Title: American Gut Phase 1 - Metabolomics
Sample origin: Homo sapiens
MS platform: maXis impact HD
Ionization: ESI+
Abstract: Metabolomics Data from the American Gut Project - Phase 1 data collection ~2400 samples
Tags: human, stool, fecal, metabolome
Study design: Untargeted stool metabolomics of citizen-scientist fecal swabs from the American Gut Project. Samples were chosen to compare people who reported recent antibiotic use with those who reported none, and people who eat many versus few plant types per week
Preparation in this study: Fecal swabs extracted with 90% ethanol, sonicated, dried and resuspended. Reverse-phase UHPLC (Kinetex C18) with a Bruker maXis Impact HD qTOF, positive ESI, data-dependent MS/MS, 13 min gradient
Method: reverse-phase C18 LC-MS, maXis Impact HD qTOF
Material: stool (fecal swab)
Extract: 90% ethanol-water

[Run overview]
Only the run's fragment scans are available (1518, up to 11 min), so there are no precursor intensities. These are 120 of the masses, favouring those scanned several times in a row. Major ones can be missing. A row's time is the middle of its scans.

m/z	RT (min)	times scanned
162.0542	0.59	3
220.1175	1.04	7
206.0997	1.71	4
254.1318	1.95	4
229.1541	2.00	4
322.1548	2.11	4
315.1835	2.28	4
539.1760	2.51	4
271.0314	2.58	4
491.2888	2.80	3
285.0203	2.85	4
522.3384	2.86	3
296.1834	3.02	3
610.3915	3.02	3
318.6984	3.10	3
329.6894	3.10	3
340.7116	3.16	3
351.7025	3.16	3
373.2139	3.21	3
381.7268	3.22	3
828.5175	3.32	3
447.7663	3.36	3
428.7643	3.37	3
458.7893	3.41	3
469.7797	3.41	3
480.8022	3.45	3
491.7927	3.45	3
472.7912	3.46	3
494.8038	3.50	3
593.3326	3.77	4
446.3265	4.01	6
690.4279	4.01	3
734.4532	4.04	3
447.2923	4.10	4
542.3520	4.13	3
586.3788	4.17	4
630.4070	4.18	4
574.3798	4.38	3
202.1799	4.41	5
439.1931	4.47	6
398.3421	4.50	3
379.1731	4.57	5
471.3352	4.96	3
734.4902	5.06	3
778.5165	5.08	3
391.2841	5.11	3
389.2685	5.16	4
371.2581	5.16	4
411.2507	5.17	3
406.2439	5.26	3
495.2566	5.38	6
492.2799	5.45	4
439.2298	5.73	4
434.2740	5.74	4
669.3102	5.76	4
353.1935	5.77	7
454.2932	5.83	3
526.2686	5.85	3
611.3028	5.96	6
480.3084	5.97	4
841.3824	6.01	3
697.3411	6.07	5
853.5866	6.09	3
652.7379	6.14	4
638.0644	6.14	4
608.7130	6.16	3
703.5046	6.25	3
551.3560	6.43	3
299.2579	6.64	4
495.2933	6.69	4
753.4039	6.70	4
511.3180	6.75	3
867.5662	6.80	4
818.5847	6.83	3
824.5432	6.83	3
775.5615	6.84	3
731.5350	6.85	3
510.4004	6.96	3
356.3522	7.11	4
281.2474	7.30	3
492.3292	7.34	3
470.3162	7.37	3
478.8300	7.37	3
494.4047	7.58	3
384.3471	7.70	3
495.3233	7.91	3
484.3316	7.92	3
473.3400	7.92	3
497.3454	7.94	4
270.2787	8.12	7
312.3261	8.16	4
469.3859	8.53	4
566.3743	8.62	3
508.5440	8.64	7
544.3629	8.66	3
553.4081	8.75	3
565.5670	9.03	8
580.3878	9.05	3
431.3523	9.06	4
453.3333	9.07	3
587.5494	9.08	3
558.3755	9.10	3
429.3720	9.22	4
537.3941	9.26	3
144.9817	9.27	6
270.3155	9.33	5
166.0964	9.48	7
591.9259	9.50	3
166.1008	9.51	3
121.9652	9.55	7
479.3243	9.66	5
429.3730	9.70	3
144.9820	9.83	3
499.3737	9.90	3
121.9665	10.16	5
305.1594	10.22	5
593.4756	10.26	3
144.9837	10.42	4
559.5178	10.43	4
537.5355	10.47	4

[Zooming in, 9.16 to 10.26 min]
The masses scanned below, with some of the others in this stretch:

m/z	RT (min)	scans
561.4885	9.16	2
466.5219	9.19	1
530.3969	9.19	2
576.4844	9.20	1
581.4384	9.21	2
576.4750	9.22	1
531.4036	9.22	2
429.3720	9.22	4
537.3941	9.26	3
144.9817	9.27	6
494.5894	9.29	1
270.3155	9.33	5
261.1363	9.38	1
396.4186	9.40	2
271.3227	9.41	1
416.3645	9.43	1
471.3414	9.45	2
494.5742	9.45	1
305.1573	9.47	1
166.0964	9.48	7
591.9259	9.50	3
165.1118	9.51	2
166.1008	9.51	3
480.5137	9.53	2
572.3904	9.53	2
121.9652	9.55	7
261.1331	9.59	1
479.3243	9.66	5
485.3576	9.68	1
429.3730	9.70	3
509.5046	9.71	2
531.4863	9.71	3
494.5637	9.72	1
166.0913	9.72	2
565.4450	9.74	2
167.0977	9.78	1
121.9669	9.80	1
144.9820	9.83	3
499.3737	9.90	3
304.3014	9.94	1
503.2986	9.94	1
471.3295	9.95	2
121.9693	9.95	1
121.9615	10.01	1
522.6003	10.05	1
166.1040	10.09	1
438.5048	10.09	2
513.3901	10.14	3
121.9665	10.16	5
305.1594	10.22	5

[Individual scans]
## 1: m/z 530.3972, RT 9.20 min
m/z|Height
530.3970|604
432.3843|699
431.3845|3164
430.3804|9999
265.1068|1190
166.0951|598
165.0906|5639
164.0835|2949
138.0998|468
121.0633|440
Best ion formula, uncertain: C34H53NNaO2+. This ion alone may not settle the call. Estimated probability 0.72.
Assigned peaks: m/z 164.0835 C10H12O2+•; m/z 165.0906 C10H13O2+; m/z 265.1068 C15H16NNaO2+•; m/z 430.3804 C29H50O2+•; m/z 432.3843 C28H50NO2+ (C6H3Na lost); m/z 530.3970 precursor

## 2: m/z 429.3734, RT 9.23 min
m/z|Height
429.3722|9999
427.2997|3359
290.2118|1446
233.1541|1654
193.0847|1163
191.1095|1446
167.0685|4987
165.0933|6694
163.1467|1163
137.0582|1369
Best ion formula, uncertain: C29H49O2+. Some main peaks are unassigned, so the spectrum may be mixed.

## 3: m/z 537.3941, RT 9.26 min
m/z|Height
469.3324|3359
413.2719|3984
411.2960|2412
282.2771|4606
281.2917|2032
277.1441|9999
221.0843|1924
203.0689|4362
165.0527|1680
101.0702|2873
Precursor loses C5H8 to 469.3324. Small ions: 101.0702 C4H9N2O+.

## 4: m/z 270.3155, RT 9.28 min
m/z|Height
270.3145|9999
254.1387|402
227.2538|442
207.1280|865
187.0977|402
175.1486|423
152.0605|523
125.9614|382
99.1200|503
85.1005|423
Ion formula C18H40N+; adduct and structure open.

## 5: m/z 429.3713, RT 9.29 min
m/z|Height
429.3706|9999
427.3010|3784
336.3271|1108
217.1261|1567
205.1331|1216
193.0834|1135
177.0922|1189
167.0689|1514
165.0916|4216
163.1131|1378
Best ion formula, uncertain: C29H49O2+.

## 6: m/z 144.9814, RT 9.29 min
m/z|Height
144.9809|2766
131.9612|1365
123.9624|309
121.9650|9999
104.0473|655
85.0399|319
Likely inorganic or metal-containing ion. Estimated probability 0.80.

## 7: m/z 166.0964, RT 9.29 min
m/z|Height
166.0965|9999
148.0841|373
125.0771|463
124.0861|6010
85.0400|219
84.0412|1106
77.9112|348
Ion C8H12N3O+, likely [M+H]+ of C8H11N3O; structure open. Estimated probability 0.89. Likely class: Organonitrogen compounds. A better scan would help confirm this.
Ranked candidates for C8H11N3O [M+H]+: N-(2,5-dimethylpyrimidin-4-yl)acetamide, CC(=O)Nc1nc(C)ncc1C (in silico) 0.06; N-(2,6-dimethylpyrimidin-4-yl)acetamide, CC(=O)Nc1cc(C)nc(C)n1 (in silico) 0.05; N-(4,6-dimethylpyrimidin-2-yl)acetamide, CC(=O)Nc1nc(C)cc(C)n1 0.05; other 0.84
Assigned peaks: m/z 124.0861 C6H10N3+ (C2H2O lost); m/z 166.0965 precursor

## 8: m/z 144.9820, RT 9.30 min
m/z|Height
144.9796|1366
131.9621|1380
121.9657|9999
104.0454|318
Likely inorganic or metal-containing ion. Estimated probability 0.80.

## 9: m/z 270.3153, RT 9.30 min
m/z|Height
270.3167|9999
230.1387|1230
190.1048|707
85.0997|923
Ion formula C18H40N+; adduct and structure open.

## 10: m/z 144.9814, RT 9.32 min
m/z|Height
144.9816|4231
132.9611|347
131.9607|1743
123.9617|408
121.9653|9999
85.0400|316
Likely inorganic or metal-containing ion. Estimated probability 0.80.

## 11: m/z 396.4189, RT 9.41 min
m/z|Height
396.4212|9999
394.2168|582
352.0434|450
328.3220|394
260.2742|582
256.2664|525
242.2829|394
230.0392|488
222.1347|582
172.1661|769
Best ion formula, uncertain: C26H54NO+.

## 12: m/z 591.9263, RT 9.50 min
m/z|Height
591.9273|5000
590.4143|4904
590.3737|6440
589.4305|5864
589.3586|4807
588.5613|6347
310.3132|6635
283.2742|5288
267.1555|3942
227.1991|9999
No confident match or formula.

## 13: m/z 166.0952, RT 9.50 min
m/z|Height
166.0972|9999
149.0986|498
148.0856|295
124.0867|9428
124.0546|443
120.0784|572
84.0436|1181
Ion C8H12N3O+, likely [M+H]+ of C8H11N3O; structure open. Estimated probability 0.88.
Ranked candidates for C8H11N3O [M+H]+: CC(=O)Nc1ccc(C)c(N)n1 (in silico) 0.08; CC(=O)Nc1cc(C)cc(N)n1 (in silico) 0.04; CC(=O)Nc1nc(N)ccc1C (in silico) 0.03; other 0.85
Assigned peaks: m/z 84.0436 C4H6NO+ (C4H6N2 lost); m/z 124.0867 C6H10N3+ (C2H2O lost); m/z 166.0972 precursor

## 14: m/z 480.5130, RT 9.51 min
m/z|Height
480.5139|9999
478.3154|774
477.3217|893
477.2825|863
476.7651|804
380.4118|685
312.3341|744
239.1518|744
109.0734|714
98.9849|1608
Best ion formula, uncertain: C32H66NO+. A better scan would help confirm this.

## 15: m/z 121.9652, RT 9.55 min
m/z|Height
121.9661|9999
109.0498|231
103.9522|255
Likely inorganic or metal-containing ion. A better scan would help confirm this. Estimated probability 0.60.

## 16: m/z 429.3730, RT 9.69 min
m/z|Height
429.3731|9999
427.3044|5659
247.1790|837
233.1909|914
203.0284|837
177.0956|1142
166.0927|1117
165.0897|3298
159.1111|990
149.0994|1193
Ion formula C29H49O2+; adduct and structure open. A better scan would help confirm this.

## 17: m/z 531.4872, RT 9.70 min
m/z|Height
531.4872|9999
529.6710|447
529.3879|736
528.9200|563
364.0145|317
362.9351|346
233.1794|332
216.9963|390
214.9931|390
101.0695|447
Best ion formula, uncertain: C32H64N2NaO2+. This ion alone may not settle the call.

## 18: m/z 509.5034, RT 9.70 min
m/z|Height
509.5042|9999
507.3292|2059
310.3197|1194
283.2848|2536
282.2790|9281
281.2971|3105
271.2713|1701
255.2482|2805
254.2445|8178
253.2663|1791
Best ion formula, uncertain: C32H65N2O2+.

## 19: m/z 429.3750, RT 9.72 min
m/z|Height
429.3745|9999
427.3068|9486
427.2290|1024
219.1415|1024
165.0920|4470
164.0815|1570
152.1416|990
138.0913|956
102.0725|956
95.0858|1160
Ion formula C29H49O2+; adduct and structure open. A better scan would help confirm this.

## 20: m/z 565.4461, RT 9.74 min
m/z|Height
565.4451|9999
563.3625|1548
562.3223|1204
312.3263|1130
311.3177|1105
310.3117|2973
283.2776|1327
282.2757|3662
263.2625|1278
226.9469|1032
Best ion formula, uncertain: C32H62NaO6+. This ion alone may not settle the call.

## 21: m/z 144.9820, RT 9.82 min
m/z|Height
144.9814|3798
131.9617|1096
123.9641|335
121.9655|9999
Likely inorganic or metal-containing ion. Estimated probability 0.80.

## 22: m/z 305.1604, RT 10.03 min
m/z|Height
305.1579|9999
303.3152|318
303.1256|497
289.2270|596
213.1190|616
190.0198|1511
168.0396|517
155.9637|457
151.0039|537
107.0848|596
Small ions: 168.0396 C6H6N3O3+, 107.0848 C8H11+.

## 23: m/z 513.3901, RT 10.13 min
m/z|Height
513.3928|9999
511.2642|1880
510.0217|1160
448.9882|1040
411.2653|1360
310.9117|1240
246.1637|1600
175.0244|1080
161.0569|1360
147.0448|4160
Best ion formula, uncertain: C33H53O4+. A better scan would help confirm this.

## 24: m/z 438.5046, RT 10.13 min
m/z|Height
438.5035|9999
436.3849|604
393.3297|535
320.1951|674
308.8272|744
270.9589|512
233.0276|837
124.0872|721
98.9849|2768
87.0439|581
Likely inorganic or metal-containing ion. A better scan would help confirm this. Estimated probability 0.60.

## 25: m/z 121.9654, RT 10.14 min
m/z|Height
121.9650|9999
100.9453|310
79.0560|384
Likely inorganic or metal-containing ion. A better scan would help confirm this. Estimated probability 0.62.

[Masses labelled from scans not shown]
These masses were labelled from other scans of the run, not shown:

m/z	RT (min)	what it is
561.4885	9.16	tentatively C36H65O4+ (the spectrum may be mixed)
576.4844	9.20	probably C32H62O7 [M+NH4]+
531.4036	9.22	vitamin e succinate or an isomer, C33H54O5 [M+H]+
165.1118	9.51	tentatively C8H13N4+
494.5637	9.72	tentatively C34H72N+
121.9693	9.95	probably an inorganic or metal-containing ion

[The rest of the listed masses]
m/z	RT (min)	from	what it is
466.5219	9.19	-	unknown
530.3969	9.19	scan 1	tentatively C34H53NNaO2+
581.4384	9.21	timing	probably [M+Na]+ of the molecule that gives 576.4844 (C32H62O7)
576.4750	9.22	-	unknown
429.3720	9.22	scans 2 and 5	tentatively C29H49O2+ (the spectrum may be mixed)
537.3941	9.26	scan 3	unknown
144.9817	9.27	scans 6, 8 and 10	probably an inorganic or metal-containing ion
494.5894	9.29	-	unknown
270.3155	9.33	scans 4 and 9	probably C18H40N+
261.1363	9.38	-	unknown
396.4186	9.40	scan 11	tentatively C26H54NO+
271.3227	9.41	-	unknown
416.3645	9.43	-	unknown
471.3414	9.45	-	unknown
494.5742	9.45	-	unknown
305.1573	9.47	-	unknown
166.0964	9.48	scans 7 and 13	probably C8H11N3O [M+H]+
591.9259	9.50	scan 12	unknown
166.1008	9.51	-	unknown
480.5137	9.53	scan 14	tentatively C32H66NO+
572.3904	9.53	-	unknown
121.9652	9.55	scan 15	probably an inorganic or metal-containing ion
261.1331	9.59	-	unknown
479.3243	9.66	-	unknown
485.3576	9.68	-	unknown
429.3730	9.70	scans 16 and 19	probably C29H49O2+
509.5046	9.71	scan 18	tentatively C32H65N2O2+
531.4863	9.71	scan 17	tentatively C32H64N2NaO2+
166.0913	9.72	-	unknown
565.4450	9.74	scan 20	tentatively C32H62NaO6+
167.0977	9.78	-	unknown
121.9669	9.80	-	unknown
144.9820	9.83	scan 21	probably an inorganic or metal-containing ion
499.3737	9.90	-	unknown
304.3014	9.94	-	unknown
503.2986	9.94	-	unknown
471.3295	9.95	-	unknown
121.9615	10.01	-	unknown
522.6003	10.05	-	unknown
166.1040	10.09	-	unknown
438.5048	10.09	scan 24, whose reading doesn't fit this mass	unknown
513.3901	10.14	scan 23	tentatively C33H53O4+
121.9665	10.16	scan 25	probably an inorganic or metal-containing ion
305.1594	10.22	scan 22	unknown

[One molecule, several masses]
- At 9.20 min, 2 masses probably come from one molecule, C32H62O7: 576.4844 [M+NH4]+ and 581.4384 [M+Na]+.